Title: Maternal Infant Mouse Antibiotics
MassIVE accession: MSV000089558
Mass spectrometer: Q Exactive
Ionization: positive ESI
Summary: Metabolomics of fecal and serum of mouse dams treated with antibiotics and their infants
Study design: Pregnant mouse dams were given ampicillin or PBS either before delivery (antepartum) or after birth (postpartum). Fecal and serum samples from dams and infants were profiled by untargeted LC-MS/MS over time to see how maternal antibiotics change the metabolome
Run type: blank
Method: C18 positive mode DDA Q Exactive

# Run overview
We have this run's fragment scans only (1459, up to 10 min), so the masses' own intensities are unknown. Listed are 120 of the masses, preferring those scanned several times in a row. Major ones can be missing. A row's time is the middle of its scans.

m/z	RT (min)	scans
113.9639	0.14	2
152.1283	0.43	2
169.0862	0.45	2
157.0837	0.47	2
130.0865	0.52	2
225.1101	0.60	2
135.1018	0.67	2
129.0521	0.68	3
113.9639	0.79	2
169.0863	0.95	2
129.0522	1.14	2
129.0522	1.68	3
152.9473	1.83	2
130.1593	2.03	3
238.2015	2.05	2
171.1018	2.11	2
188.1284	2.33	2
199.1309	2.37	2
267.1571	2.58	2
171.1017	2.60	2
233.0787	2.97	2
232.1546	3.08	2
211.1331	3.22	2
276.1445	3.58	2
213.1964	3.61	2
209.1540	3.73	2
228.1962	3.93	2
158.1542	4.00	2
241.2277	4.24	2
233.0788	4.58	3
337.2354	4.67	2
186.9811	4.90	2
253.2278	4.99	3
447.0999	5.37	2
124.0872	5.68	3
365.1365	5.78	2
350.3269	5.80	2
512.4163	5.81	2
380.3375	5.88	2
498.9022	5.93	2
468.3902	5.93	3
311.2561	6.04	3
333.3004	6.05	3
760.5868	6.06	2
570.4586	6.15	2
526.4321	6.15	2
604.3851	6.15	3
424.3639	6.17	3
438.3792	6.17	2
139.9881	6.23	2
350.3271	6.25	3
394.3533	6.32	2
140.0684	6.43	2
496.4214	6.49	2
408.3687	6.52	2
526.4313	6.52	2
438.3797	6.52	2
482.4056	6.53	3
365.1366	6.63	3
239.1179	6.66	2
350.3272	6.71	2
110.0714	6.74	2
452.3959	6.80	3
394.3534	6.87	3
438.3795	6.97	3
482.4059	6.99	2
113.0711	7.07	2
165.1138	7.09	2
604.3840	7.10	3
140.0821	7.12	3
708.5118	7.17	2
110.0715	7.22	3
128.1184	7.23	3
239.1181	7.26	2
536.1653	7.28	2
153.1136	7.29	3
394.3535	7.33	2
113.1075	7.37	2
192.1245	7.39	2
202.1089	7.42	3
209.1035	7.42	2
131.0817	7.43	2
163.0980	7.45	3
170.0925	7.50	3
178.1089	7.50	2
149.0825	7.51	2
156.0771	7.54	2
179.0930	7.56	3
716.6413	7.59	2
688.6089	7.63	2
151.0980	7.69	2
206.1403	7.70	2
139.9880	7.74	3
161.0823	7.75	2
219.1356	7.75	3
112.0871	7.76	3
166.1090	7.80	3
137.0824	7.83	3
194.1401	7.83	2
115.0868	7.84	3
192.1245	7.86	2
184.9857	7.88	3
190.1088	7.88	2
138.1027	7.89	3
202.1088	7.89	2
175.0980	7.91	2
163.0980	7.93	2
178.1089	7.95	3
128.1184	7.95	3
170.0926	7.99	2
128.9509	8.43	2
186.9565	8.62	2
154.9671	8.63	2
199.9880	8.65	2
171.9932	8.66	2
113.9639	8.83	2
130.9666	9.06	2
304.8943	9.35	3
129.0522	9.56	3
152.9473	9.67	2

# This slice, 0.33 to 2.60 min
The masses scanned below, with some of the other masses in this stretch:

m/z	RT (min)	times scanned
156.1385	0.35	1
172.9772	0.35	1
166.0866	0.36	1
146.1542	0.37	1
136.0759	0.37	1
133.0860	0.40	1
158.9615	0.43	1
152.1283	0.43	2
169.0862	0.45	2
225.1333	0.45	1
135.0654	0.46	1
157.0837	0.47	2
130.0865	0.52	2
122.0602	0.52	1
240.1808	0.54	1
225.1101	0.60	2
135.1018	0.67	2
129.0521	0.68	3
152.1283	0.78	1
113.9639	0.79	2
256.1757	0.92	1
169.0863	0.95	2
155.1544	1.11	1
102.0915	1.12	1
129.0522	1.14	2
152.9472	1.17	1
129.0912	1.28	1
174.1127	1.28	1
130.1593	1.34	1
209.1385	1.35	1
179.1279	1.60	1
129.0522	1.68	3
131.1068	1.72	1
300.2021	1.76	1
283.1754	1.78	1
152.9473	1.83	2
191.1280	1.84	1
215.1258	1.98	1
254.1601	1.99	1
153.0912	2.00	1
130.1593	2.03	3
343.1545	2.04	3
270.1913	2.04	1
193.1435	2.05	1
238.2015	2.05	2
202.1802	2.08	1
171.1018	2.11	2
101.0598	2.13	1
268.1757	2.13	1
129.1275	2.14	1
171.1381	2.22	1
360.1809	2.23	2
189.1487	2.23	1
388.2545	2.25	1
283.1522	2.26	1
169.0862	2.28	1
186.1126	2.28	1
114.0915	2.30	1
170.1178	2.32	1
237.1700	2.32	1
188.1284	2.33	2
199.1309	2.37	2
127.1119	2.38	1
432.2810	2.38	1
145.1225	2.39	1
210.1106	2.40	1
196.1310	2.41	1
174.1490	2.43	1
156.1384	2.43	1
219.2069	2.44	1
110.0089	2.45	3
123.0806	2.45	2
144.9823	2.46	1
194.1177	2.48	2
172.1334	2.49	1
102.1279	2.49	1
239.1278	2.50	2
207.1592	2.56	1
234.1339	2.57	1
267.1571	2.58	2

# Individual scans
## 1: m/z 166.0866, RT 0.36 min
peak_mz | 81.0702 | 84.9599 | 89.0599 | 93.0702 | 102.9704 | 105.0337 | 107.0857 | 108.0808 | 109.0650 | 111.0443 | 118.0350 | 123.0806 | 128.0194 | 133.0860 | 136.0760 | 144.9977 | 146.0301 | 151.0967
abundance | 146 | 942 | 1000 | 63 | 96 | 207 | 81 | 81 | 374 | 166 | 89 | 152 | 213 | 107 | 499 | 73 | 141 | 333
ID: C9H12NO2+; most likely C9H11NO2 as [M+H]+. No structure assigned.
Fragment ions:
  136.0760 C8H10NO+ (loss of CH2O)
  123.0806 C8H11O+ (loss of HNCO)
  111.0443 C6H7O2+ (loss of C3H5N)
  109.0650 C7H9O+ (loss of C2H3NO)
  108.0808 C7H10N+ (loss of C2H2O2)
  107.0857 C8H11+ (loss of CHNO2)
  105.0337 C7H5O+ (loss of C2H7NO)
  93.0702 C7H9+ (loss of C2H3NO2)
  81.0702 C6H9+ (loss of C3H3NO2)
Possible structures for C9H11NO2 [M+H]+ (probability):
  0.25 Metolcarb, CNC(=O)Oc1cccc(C)c1
  0.75 none of these

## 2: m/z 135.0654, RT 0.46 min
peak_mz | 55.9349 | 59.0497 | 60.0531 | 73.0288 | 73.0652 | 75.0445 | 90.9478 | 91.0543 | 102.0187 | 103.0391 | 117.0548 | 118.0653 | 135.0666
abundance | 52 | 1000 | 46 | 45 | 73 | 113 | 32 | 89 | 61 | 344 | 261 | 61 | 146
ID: C5H11O4+; most likely C5H10O4 as [M+H]+. No structure assigned.
Fragment ions:
  135.0666 C5H11O4+ precursor
  117.0548 C5H9O3+ (loss of H2O)
  103.0391 C4H7O3+ (loss of CH4O)
  75.0445 C3H7O2+ (loss of C2H4O2)
  73.0652 C4H9O+ (loss of CH2O3)
  73.0288 C3H5O2+ (loss of C2H6O2)
  59.0497 C3H7O+ (loss of C2H4O3)

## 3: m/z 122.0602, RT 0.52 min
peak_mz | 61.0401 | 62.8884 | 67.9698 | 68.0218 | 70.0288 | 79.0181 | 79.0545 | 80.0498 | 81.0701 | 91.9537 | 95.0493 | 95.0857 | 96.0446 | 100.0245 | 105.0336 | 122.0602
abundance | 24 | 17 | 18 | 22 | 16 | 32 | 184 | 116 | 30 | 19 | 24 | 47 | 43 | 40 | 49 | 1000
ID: C7H8NO+; most likely C7H7NO as [M+H]+. No structure assigned.
Fragment ions:
  122.0602 C7H8NO+ precursor
  105.0336 C7H5O+ (loss of NH3)
  96.0446 C5H6NO+ (loss of C2H2)
  95.0493 C6H7O+ (loss of HCN)
  80.0498 C5H6N+ (loss of C2H2O)
  79.0545 C6H7+ (loss of HNCO)
  79.0181 C5H3O+ (loss of C2H5N)
  70.0288 C3H4NO+ (loss of C4H4)
Possible structures for C7H7NO [M+H]+ (probability):
  0.36 Benzamide, NC(=O)c1ccccc1
  0.07 4-azatricyclo[3.3.0.02,8]oct-6-en-3-one, O=C1NC2C=CC3C1C23
  0.57 none of these

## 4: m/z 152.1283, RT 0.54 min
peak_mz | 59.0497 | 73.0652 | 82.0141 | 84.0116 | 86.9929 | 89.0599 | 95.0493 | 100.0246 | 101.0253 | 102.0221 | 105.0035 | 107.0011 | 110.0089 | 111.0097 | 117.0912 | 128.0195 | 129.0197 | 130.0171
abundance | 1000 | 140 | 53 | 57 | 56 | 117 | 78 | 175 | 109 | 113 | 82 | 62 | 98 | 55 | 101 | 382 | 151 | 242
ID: C6H18NO3+; most likely C6H14O3 as [M+NH4]+. No structure assigned.
Fragment ions:
  117.0912 C6H13O2+ (loss of H2O + NH3)
  89.0599 C4H9O2+
  73.0652 C4H9O+
  59.0497 C3H7O+
Possible structures for C6H14O3 [M+NH4]+ (probability):
  0.19 2-(2-Ethoxyethoxy)ethanol, CCOCCOCCO
  0.05 Diglyme, COCCOCCOC
  0.76 none of these

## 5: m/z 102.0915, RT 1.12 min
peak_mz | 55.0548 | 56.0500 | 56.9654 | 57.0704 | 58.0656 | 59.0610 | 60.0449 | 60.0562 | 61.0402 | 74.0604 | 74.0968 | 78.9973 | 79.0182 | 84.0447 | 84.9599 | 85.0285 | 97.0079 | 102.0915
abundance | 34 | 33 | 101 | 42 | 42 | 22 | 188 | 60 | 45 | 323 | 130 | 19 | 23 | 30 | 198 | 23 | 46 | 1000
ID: Composition C5H12NO+; not identified further.
Fragment ions:
  102.0915 C5H12NO+ precursor
  74.0968 C4H12N+ (loss of CO)
  74.0604 C3H8NO+ (loss of C2H4)
  60.0449 C2H6NO+ (loss of C3H6)
  58.0656 C3H8N+ (loss of C2H4O)
  57.0704 C4H9+ (loss of CH3NO)
  56.0500 C3H6N+ (loss of C2H6O)
  55.0548 C4H7+ (loss of CH5NO)

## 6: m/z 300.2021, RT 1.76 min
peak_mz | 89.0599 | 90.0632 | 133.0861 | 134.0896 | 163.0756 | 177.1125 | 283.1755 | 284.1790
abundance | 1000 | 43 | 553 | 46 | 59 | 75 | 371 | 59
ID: C12H26O7, seen as [M+NH4]+; assigned to Hexaethylene glycol, OCCOCCOCCOCCOCCOCCO. Likely class: Organooxygen compounds.
Fragment ions:
  283.1755 C12H27O7+ (loss of NH3)
  163.0756 C10H11O2+
  133.0861 C6H13O3+ (piece *CCOCCOCCO)
  89.0599 C4H9O2+ (piece *CCOCCO)
Possible structures for C12H26O7 [M+NH4]+ (probability):
  0.93 Hexaethylene glycol, OCCOCCOCCOCCOCCOCCO
  0.07 none of these

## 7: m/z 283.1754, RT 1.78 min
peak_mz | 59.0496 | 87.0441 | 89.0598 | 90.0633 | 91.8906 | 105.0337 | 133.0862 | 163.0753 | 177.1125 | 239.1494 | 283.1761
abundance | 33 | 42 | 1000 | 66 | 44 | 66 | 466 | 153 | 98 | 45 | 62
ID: Comes out with scan 6, and together they fit one molecule, C12H26O7, as [M+NH4]+ there and [M+H]+ here. [M+H]+ of C12H26O7. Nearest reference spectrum Hexaethylene glycol, OCCOCCOCCOCCOCCOCCO; the fit is partial, so an isomer is as likely. Compound class: Organic oxygen compounds / Organooxygen compounds.
Fragment ions:
  283.1761 C12H27O7+ precursor
  239.1494 C10H23O6+ (loss of C2H4O)
  177.1125 C8H17O4+
  133.0862 C6H13O3+
  89.0598 C4H9O2+
  87.0441 C4H7O2+

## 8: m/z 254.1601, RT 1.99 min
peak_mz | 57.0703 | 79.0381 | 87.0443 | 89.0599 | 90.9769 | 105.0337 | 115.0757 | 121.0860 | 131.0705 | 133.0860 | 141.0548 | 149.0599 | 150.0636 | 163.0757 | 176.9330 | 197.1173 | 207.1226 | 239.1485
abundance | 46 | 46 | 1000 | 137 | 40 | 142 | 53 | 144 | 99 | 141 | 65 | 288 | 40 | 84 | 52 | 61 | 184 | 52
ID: C10H24NO6+; most likely C10H20O6 as [M+NH4]+. No structure assigned.
Fragment ions:
  207.1226 C9H19O5+ (loss of CH5NO)
  141.0548 C7H9O3+
  133.0860 C6H13O3+
  131.0705 C6H11O3+
  121.0860 C5H13O3+
  115.0757 C6H11O2+
  105.0337 C7H5O+
  89.0599 C4H9O2+
  87.0443 C4H7O2+
  79.0381 C2H7O3+
  57.0703 C4H9+

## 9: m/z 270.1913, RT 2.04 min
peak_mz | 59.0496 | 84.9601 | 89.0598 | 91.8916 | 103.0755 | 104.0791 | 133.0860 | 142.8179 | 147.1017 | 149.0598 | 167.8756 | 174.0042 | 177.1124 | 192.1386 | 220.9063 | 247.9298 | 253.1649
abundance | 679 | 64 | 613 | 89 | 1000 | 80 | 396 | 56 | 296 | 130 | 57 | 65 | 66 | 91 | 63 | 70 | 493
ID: C11H24O6, seen as [M+NH4]+; assigned to 2,5,8,11,14-Pentaoxahexadecan-16-ol, COCCOCCOCCOCCOCCO. Likely class: Organooxygen compounds.
Fragment ions:
  253.1649 C11H25O6+ (loss of NH3)
  177.1124 C8H17O4+
  147.1017 C7H15O3+ (piece *CCOCCOCCOC)
  133.0860 C6H13O3+
  103.0755 C5H11O2+ (piece *CCOCCOC)
  89.0598 C4H9O2+
  59.0496 C3H7O+
Possible structures for C11H24O6 [M+NH4]+ (probability):
  0.91 2,5,8,11,14-Pentaoxahexadecan-16-ol, COCCOCCOCCOCCOCCO
  0.09 none of these

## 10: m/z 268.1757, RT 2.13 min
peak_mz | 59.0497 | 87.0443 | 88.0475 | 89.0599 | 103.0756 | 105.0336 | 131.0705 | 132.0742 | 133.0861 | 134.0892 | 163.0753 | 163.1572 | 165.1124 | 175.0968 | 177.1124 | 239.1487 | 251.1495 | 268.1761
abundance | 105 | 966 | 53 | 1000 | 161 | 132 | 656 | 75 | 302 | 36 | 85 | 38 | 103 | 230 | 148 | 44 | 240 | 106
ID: C11H26NO6+; most likely C11H22O6 as [M+NH4]+. No structure assigned.
Fragment ions:
  268.1761 C11H26NO6+ precursor
  251.1495 C11H23O6+ (loss of NH3)
  239.1487 C10H23O6+ (loss of CH3N)
  177.1124 C8H17O4+ (loss of C3H9NO2)
  175.0968 C8H15O4+
  165.1124 C7H17O4+
  133.0861 C6H13O3+
  131.0705 C6H11O3+
  105.0336 C7H5O+
  103.0756 C5H11O2+
  89.0599 C4H9O2+
  87.0443 C4H7O2+
  59.0497 C3H7O+
Possible structures for C11H22O6 [M+NH4]+ (probability):
  0.22 COCCOCCOCCOCCOCC=O
  0.14 methyl 3-[2-[2-(2-methoxyethoxy)ethoxy]ethoxy]propanoate, COCCOCCOCCOCCC(=O)OC
  0.64 none of these

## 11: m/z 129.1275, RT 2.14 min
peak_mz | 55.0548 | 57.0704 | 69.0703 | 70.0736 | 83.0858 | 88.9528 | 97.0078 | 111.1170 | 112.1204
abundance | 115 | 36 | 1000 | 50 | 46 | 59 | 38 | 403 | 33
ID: C8H17O+; most likely C8H16O as [M+H]+. No structure assigned.
Fragment ions:
  111.1170 C8H15+ (loss of H2O)
  83.0858 C6H11+ (loss of C2H6O)
  69.0703 C5H9+ (loss of C3H8O)
  55.0548 C4H7+ (loss of C4H10O)

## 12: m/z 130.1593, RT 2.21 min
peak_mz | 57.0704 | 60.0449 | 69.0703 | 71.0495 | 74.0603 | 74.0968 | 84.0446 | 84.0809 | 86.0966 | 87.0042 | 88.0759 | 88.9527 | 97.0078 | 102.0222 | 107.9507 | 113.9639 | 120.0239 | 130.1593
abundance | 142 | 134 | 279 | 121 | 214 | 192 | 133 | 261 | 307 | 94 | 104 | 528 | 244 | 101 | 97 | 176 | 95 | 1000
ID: Ion formula probably C8H20N+. A better scan would help confirm this.

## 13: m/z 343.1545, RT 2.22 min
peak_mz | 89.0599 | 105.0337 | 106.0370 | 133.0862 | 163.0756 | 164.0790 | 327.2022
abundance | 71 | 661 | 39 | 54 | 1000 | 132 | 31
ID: Tentatively Di(propylene glycol) dibenzoate, CC(COCC(C)OC(=O)c1ccccc1)OC(=O)c1ccccc1 (C20H22O5, [M+H]+). Likely class: Benzene and substituted derivatives.
Fragment ions:
  163.0756 C10H11O2+
  105.0337 C7H5O+
Possible structures for C20H22O5 [M+H]+ (probability):
  0.61 Di(propylene glycol) dibenzoate, CC(COCC(C)OC(=O)c1ccccc1)OC(=O)c1ccccc1
  0.11 2-(2-benzoyloxypropoxy)propyl benzoate, CC(COC(=O)c1ccccc1)OCC(C)OC(=O)c1ccccc1
  0.10 3-(3-benzoyloxypropoxy)propyl benzoate, O=C(OCCCOCCCOC(=O)c1ccccc1)c1ccccc1
  0.09 2-(1-benzoyloxypropan-2-yloxy)propyl benzoate, CC(COC(=O)c1ccccc1)OC(C)COC(=O)c1ccccc1
  0.09 none of these

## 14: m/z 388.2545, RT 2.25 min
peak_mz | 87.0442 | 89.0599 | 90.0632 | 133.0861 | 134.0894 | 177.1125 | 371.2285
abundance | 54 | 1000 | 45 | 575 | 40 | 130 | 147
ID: Likely Octaethylene glycol, OCCOCCOCCOCCOCCOCCOCCOCCO (C16H34O9, [M+NH4]+). Likely class: Organooxygen compounds.
Fragment ions:
  371.2285 C16H35O9+ (loss of NH3)
  177.1125 C8H17O4+ (piece *CCOCCOCCOCCO)
  133.0861 C6H13O3+ (piece *CCOCCOCCO)
  89.0599 C4H9O2+ (piece *CCOCCO)
  87.0442 C4H7O2+
Possible structures for C16H34O9 [M+NH4]+ (probability):
  0.90 Octaethylene glycol, OCCOCCOCCOCCOCCOCCOCCOCCO
  0.10 none of these

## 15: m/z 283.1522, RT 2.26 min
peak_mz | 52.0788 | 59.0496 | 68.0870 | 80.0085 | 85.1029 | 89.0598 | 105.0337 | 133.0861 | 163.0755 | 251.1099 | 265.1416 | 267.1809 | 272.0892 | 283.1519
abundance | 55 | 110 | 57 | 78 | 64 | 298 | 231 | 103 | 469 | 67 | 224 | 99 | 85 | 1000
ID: Ion formula probably C13H24NaO5+. This spectrum alone may not be enough to confirm it.
Fragment ions:
  283.1519 C13H24NaO5+ precursor
  265.1416 C13H22NaO4+ (loss of H2O)
  163.0755 C10H11O2+
  133.0861 C6H13O3+
  105.0337 C7H5O+
  89.0598 C4H9O2+
  59.0496 C3H7O+

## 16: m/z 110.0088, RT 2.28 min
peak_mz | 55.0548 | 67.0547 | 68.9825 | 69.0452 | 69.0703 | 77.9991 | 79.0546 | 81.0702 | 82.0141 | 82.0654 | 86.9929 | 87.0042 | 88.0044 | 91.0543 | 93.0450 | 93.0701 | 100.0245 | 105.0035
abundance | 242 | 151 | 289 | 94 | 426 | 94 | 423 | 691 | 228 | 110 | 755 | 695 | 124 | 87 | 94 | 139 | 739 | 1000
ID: Likely magnesium adduct ion: MgC3H4NO2+.

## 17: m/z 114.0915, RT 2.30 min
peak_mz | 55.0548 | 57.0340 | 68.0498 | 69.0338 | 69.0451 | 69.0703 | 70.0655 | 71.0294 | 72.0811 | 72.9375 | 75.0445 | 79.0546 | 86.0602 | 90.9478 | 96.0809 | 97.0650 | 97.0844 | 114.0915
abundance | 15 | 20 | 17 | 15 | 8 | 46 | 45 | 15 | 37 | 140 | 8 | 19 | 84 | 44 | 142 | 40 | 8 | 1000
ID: C6H12NO+; most likely C6H11NO as [M+H]+. No structure assigned.
Fragment ions:
  114.0915 C6H12NO+ precursor
  97.0650 C6H9O+ (loss of NH3)
  96.0809 C6H10N+ (loss of H2O)
  86.0602 C4H8NO+ (loss of C2H4)
  79.0546 C6H7+ (loss of H2O + NH3)
  72.0811 C4H10N+ (loss of C2H2O)
  70.0655 C4H8N+ (loss of C2H4O)
  69.0703 C5H9+ (loss of CH3NO)
  69.0338 C4H5O+ (loss of C2H7N)
  68.0498 C4H6N+ (loss of C2H6O)
  57.0340 C3H5O+ (loss of C3H7N)
  55.0548 C4H7+ (loss of C2H5NO)
Possible structures for C6H11NO [M+H]+ (probability):
  0.25 Caprolactam, OC1=NCCCCC1
  0.05 3-iminohexan-2-one, CCCC(=N)C(C)=O
  0.70 none of these

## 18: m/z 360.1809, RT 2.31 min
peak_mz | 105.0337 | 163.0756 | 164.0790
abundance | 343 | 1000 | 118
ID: Tentatively Di(propylene glycol) dibenzoate, CC(COCC(C)OC(=O)c1ccccc1)OC(=O)c1ccccc1 (C20H22O5, [M+NH4]+). Likely class: Benzene and substituted derivatives.
Fragment ions:
  163.0756 C10H11O2+
  105.0337 C7H5O+
Possible structures for C20H22O5 [M+NH4]+ (probability):
  0.63 Di(propylene glycol) dibenzoate, CC(COCC(C)OC(=O)c1ccccc1)OC(=O)c1ccccc1
  0.14 2-(2-benzoyloxypropoxy)propyl benzoate, CC(COC(=O)c1ccccc1)OCC(C)OC(=O)c1ccccc1
  0.06 2-(1-benzoyloxypropan-2-yloxy)propyl benzoate, CC(COC(=O)c1ccccc1)OC(C)COC(=O)c1ccccc1
  0.04 3-(3-benzoyloxypropoxy)propyl benzoate, O=C(OCCCOCCCOC(=O)c1ccccc1)c1ccccc1
  0.13 none of these

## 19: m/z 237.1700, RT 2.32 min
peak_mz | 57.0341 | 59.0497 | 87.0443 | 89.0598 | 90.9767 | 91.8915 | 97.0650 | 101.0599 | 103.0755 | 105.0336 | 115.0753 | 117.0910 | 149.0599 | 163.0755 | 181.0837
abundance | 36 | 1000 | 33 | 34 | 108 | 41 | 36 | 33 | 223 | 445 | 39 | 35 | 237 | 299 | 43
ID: C11H25O5+; most likely C11H24O5 as [M+H]+. No structure assigned. Likely class: Organooxygen compounds.
Fragment ions:
  103.0755 C5H11O2+
  59.0497 C3H7O+
Possible structures for C11H24O5 [M+H]+ (probability):
  0.09 COCCOCCCOCCOCCOC (in silico)
  0.03 COCCOCCOCCCOCCCO (in silico)
  0.03 OCCCOCCCOCCOCCCO (in silico)
  0.85 none of these

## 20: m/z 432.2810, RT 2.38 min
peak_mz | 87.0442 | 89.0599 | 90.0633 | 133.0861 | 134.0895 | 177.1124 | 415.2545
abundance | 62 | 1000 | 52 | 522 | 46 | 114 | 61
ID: Likely Nonaethylene glycol, OCCOCCOCCOCCOCCOCCOCCOCCOCCO (C18H38O10, [M+NH4]+). Likely class: Organooxygen compounds.
Fragment ions:
  415.2545 C18H39O10+ (loss of NH3)
  177.1124 C8H17O4+ (piece *CCOCCOCCOCCO)
  133.0861 C6H13O3+ (piece *CCOCCOCCO)
  89.0599 C4H9O2+ (piece *CCOCCO)
  87.0442 C4H7O2+
Possible structures for C18H38O10 [M+NH4]+ (probability):
  0.87 Nonaethylene glycol, OCCOCCOCCOCCOCCOCCOCCOCCOCCO
  0.13 none of these

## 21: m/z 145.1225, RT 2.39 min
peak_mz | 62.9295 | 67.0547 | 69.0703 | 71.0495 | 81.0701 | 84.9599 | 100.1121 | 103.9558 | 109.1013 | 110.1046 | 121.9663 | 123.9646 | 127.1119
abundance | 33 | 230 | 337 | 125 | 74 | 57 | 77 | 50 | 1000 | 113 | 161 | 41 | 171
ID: C8H17O2+; most likely C8H16O2 as [M+H]+. No structure assigned.
Fragment ions:
  127.1119 C8H15O+ (loss of H2O)
  109.1013 C8H13+ (loss of 2 H2O)
  81.0701 C6H9+
  71.0495 C4H7O+ (loss of C4H10O)
  69.0703 C5H9+ (loss of C3H8O2)
  67.0547 C5H7+

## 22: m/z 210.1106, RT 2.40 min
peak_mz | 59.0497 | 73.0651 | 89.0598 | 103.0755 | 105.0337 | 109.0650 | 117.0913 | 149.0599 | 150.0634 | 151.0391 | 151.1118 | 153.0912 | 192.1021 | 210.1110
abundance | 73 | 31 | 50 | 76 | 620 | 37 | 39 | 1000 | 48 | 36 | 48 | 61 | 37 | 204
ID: Composition C9H17NNaO3+; not identified further. Another ion of the same compound would help confirm this. Much of the strong signal is not assigned to this ion.

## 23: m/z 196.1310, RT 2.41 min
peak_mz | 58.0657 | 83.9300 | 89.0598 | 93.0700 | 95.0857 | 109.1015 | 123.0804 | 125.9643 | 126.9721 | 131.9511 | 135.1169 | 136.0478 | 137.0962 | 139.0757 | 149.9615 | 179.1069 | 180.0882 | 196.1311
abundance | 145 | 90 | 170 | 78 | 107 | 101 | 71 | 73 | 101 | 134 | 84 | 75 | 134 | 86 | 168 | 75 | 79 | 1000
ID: Composition C9H19NNaO2+; not identified further. Another ion of the same compound would help confirm this.

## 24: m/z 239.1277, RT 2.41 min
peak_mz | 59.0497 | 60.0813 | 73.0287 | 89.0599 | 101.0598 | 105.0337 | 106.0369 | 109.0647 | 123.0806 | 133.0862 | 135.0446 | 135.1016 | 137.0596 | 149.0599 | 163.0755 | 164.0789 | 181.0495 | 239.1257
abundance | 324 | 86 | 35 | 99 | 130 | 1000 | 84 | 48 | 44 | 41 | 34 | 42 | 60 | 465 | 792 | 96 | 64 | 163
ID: C13H19O4+; most likely C13H18O4 as [M+H]+. No structure assigned.
Fragment ions:
  239.1257 C13H19O4+ precursor
  181.0495 C9H9O4+ (loss of C4H10)
  163.0755 C10H11O2+ (loss of C3H8O2)
  149.0599 C9H9O2+ (loss of C4H10O2)
  137.0596 C8H9O2+
  135.1016 C6H15O3+
  133.0862 C6H13O3+
  123.0806 C8H11O+
  109.0647 C7H9O+
  105.0337 C7H5O+
  101.0598 C5H9O2+
  89.0599 C4H9O2+
  59.0497 C3H7O+

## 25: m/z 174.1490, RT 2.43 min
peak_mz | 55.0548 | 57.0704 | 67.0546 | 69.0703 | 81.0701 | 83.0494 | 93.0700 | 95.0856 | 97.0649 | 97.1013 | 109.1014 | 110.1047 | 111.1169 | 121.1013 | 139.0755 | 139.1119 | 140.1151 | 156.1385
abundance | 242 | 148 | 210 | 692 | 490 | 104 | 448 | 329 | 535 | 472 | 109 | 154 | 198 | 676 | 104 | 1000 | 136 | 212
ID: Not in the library, but it fragments like Allyl hexanoate (C=CCOC(=O)CCCCC) offset by +17.0265 = +H3N. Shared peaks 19, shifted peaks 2. Ion formula C9H20NO2+. Reads as ammonia added, most simply the ammonium adduct of the same compound. The link is tentative.
Fragment ions:
  156.1385 C9H18NO+ (loss of H2O)
  139.1119 C9H15O+ (loss of H2O + NH3)
  121.1013 C9H13+ (loss of 2 H2O + NH3)
  111.1169 C8H15+ (loss of CH5NO2)
  97.1013 C7H13+ (loss of C2H7NO2)
  97.0649 C6H9O+
  95.0856 C7H11+
  93.0700 C7H9+
  83.0494 C5H7O+
  81.0701 C6H9+
  69.0703 C5H9+
  67.0546 C5H7+
  57.0704 C4H9+
  55.0548 C4H7+

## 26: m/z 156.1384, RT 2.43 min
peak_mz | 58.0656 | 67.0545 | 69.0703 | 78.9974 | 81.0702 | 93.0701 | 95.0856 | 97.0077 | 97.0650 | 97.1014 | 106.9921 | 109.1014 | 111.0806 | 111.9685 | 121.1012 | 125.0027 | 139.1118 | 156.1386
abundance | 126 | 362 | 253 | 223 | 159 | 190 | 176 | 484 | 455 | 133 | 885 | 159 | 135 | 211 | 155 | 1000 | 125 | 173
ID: Composition C9H18NO+; not identified further.

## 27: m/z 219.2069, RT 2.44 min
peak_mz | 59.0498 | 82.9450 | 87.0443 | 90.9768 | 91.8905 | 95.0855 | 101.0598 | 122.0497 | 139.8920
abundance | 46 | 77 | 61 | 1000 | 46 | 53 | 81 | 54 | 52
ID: Unknown.

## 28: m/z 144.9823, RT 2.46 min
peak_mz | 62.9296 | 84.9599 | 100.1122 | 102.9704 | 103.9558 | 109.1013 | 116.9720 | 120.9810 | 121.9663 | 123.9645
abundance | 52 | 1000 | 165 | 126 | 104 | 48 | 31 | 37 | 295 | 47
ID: Likely inorganic or metal-containing ion.

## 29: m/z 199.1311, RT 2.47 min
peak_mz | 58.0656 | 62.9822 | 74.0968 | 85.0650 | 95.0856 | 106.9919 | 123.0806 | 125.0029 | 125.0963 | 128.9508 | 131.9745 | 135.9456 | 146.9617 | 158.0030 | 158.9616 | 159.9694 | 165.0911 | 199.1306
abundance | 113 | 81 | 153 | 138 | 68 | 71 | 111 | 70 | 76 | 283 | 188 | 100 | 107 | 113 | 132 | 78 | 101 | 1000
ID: Small ions: 125.0963 C8H13O+, 123.0806 C8H11O+, 95.0856 C7H11+, 85.0650 C5H9O+, 74.0968 C4H12N+.

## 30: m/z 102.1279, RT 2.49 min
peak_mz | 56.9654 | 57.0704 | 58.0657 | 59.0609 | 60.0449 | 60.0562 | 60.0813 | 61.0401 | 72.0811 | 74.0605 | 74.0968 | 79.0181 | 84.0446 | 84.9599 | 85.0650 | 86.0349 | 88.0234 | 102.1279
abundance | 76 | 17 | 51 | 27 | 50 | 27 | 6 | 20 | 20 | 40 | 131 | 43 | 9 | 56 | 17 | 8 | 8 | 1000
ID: C6H16N+; most likely C6H15N as [M+H]+. No structure assigned.

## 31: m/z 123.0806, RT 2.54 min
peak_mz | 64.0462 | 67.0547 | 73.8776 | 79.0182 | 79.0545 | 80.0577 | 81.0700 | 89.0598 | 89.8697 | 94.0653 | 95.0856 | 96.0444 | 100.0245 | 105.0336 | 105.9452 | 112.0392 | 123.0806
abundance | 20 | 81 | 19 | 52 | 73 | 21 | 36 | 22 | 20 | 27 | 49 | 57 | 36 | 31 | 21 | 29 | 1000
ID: C8H11O+; most likely C8H10O as [M+H]+. No structure assigned.

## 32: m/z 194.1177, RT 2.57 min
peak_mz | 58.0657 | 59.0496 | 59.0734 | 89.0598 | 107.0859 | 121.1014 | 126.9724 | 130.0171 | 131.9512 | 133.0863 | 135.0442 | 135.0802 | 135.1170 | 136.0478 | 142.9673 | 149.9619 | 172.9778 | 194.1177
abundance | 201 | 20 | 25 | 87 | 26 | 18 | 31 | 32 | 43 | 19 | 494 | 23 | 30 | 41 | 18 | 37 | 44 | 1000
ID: Ion formula probably C11H16NO2+.
Fragment ions:
  194.1177 C11H16NO2+ precursor
  135.1170 C10H15+ (loss of CHNO2)
  135.0802 C9H11O+ (loss of C2H5NO)
  135.0442 C8H7O2+ (loss of C3H9N)
  107.0859 C8H11+ (loss of C3H5NO2)
  59.0496 C3H7O+
  58.0657 C3H8N+
Possible structures for C11H16NO2 [M]+ (probability):
  0.37 (3-carboxyphenyl)methyl-trimethylazanium, C[N+](C)(C)Cc1cccc(C(=O)O)c1
  0.05 (4-carboxyphenyl)methyl-trimethylazanium, C[N+](C)(C)Cc1ccc(C(=O)O)cc1
  0.58 none of these

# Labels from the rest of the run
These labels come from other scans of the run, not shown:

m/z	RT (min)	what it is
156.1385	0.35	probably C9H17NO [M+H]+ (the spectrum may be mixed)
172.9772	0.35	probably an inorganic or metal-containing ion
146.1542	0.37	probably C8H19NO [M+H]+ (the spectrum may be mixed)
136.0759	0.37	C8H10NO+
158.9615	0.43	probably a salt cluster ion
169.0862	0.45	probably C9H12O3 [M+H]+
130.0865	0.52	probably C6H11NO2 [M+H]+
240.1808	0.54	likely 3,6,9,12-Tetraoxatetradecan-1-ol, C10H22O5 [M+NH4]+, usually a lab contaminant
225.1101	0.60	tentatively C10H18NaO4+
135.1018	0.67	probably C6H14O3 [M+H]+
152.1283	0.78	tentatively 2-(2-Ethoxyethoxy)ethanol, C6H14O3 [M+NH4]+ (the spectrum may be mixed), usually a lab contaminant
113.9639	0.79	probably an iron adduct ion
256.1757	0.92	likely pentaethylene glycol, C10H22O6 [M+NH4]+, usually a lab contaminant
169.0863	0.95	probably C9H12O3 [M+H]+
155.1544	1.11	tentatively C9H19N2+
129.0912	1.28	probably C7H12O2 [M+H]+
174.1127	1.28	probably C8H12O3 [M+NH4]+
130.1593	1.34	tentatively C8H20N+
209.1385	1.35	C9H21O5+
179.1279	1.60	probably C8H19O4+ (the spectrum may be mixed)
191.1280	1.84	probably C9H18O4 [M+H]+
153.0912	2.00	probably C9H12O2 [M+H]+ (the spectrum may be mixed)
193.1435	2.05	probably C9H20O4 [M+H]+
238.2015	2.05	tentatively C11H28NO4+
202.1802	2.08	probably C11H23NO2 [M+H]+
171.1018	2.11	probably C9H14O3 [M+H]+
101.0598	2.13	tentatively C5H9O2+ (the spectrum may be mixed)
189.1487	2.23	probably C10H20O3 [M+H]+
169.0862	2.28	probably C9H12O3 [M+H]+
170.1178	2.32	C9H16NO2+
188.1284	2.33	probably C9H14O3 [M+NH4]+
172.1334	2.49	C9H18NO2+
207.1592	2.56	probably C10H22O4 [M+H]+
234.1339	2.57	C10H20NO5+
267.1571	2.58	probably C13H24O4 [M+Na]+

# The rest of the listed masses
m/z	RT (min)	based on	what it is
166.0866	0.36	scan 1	probably C9H11NO2 [M+H]+
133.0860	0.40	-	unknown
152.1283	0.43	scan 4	probably C6H14O3 [M+NH4]+
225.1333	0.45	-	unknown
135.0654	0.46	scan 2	probably C5H10O4 [M+H]+
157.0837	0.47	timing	probably [M+Na]+ of the molecule that gives 152.1283 (C6H14O3)
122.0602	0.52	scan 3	probably C7H7NO [M+H]+
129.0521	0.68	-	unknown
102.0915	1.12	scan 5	C5H12NO+
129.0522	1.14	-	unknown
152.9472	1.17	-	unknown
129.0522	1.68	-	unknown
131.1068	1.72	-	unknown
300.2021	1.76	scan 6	Hexaethylene glycol, C12H26O7 [M+NH4]+, usually a lab contaminant
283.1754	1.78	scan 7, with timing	probably [M+H]+ of the molecule that gives 300.2021 (Hexaethylene glycol), usually a lab contaminant
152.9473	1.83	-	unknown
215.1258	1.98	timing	probably [M+Na]+ of the molecule that gives 193.1435 (C9H20O4)
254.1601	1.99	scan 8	probably C10H20O6 [M+NH4]+
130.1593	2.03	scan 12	tentatively C8H20N+
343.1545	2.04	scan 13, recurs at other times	tentatively Di(propylene glycol) dibenzoate, C20H22O5 [M+H]+, usually a lab contaminant (perhaps background, or a peak's tail)
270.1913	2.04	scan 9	2,5,8,11,14-Pentaoxahexadecan-16-ol, C11H24O6 [M+NH4]+, usually a lab contaminant
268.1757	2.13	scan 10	probably C11H22O6 [M+NH4]+
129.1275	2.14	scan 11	probably C8H16O [M+H]+
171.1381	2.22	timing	probably [M+H-H2O]+ of the molecule that gives 189.1487 (C10H20O3)
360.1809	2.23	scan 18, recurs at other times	tentatively Di(propylene glycol) dibenzoate, C20H22O5 [M+NH4]+, usually a lab contaminant (perhaps background, or a peak's tail)
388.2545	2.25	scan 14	likely Octaethylene glycol, C16H34O9 [M+NH4]+, usually a lab contaminant
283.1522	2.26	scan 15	tentatively C13H24NaO5+
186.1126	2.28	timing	probably [M+NH4]+ of the molecule that gives 169.0862 (C9H12O3)
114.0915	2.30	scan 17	probably C6H11NO [M+H]+
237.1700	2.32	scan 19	probably C11H24O5 [M+H]+
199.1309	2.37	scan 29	unknown
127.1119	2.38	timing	probably [M+H-H2O]+ of the molecule that gives 145.1225 (C8H16O2)
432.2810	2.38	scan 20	likely Nonaethylene glycol, C18H38O10 [M+NH4]+, usually a lab contaminant
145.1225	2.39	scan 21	probably C8H16O2 [M+H]+
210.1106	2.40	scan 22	probably C9H17NNaO3+ (the spectrum may be mixed)
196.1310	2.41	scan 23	probably C9H19NNaO2+
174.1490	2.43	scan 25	C9H20NO2+
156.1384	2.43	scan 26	probably C9H18NO+
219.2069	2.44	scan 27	unknown
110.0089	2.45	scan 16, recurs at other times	probably a magnesium adduct ion (perhaps background, or a peak's tail)
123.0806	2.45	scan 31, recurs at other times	probably C8H10O [M+H]+ (perhaps background, or a peak's tail)
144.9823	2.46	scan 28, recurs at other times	probably an inorganic or metal-containing ion (perhaps background, or a peak's tail)
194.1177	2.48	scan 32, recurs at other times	tentatively C11H16NO2+ (perhaps background, or a peak's tail)
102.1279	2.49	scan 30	probably C6H15N [M+H]+
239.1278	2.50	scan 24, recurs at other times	probably C13H18O4 [M+H]+ (perhaps background, or a peak's tail)

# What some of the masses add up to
- At 0.43 min, 2 masses probably come from one molecule, C6H14O3: 152.1283 [M+NH4]+ and 157.0837 [M+Na]+.
- At 1.76 min, 2 masses probably come from one molecule, Hexaethylene glycol (C12H26O7), usually a lab contaminant: 300.2021 [M+NH4]+ and 283.1754 [M+H]+.
- At 2.05 min, 2 masses probably come from one molecule, C9H20O4: 193.1435 [M+H]+ and 215.1258 [M+Na]+.
- At 2.23 min, 2 masses probably come from one molecule, C10H20O3: 189.1487 [M+H]+ and 171.1381 [M+H-H2O]+.
- At 2.28 min, 2 masses probably come from one molecule, C9H12O3: 169.0862 [M+H]+ and 186.1126 [M+NH4]+.
- At 2.39 min, 2 masses probably come from one molecule, C8H16O2: 145.1225 [M+H]+ and 127.1119 [M+H-H2O]+.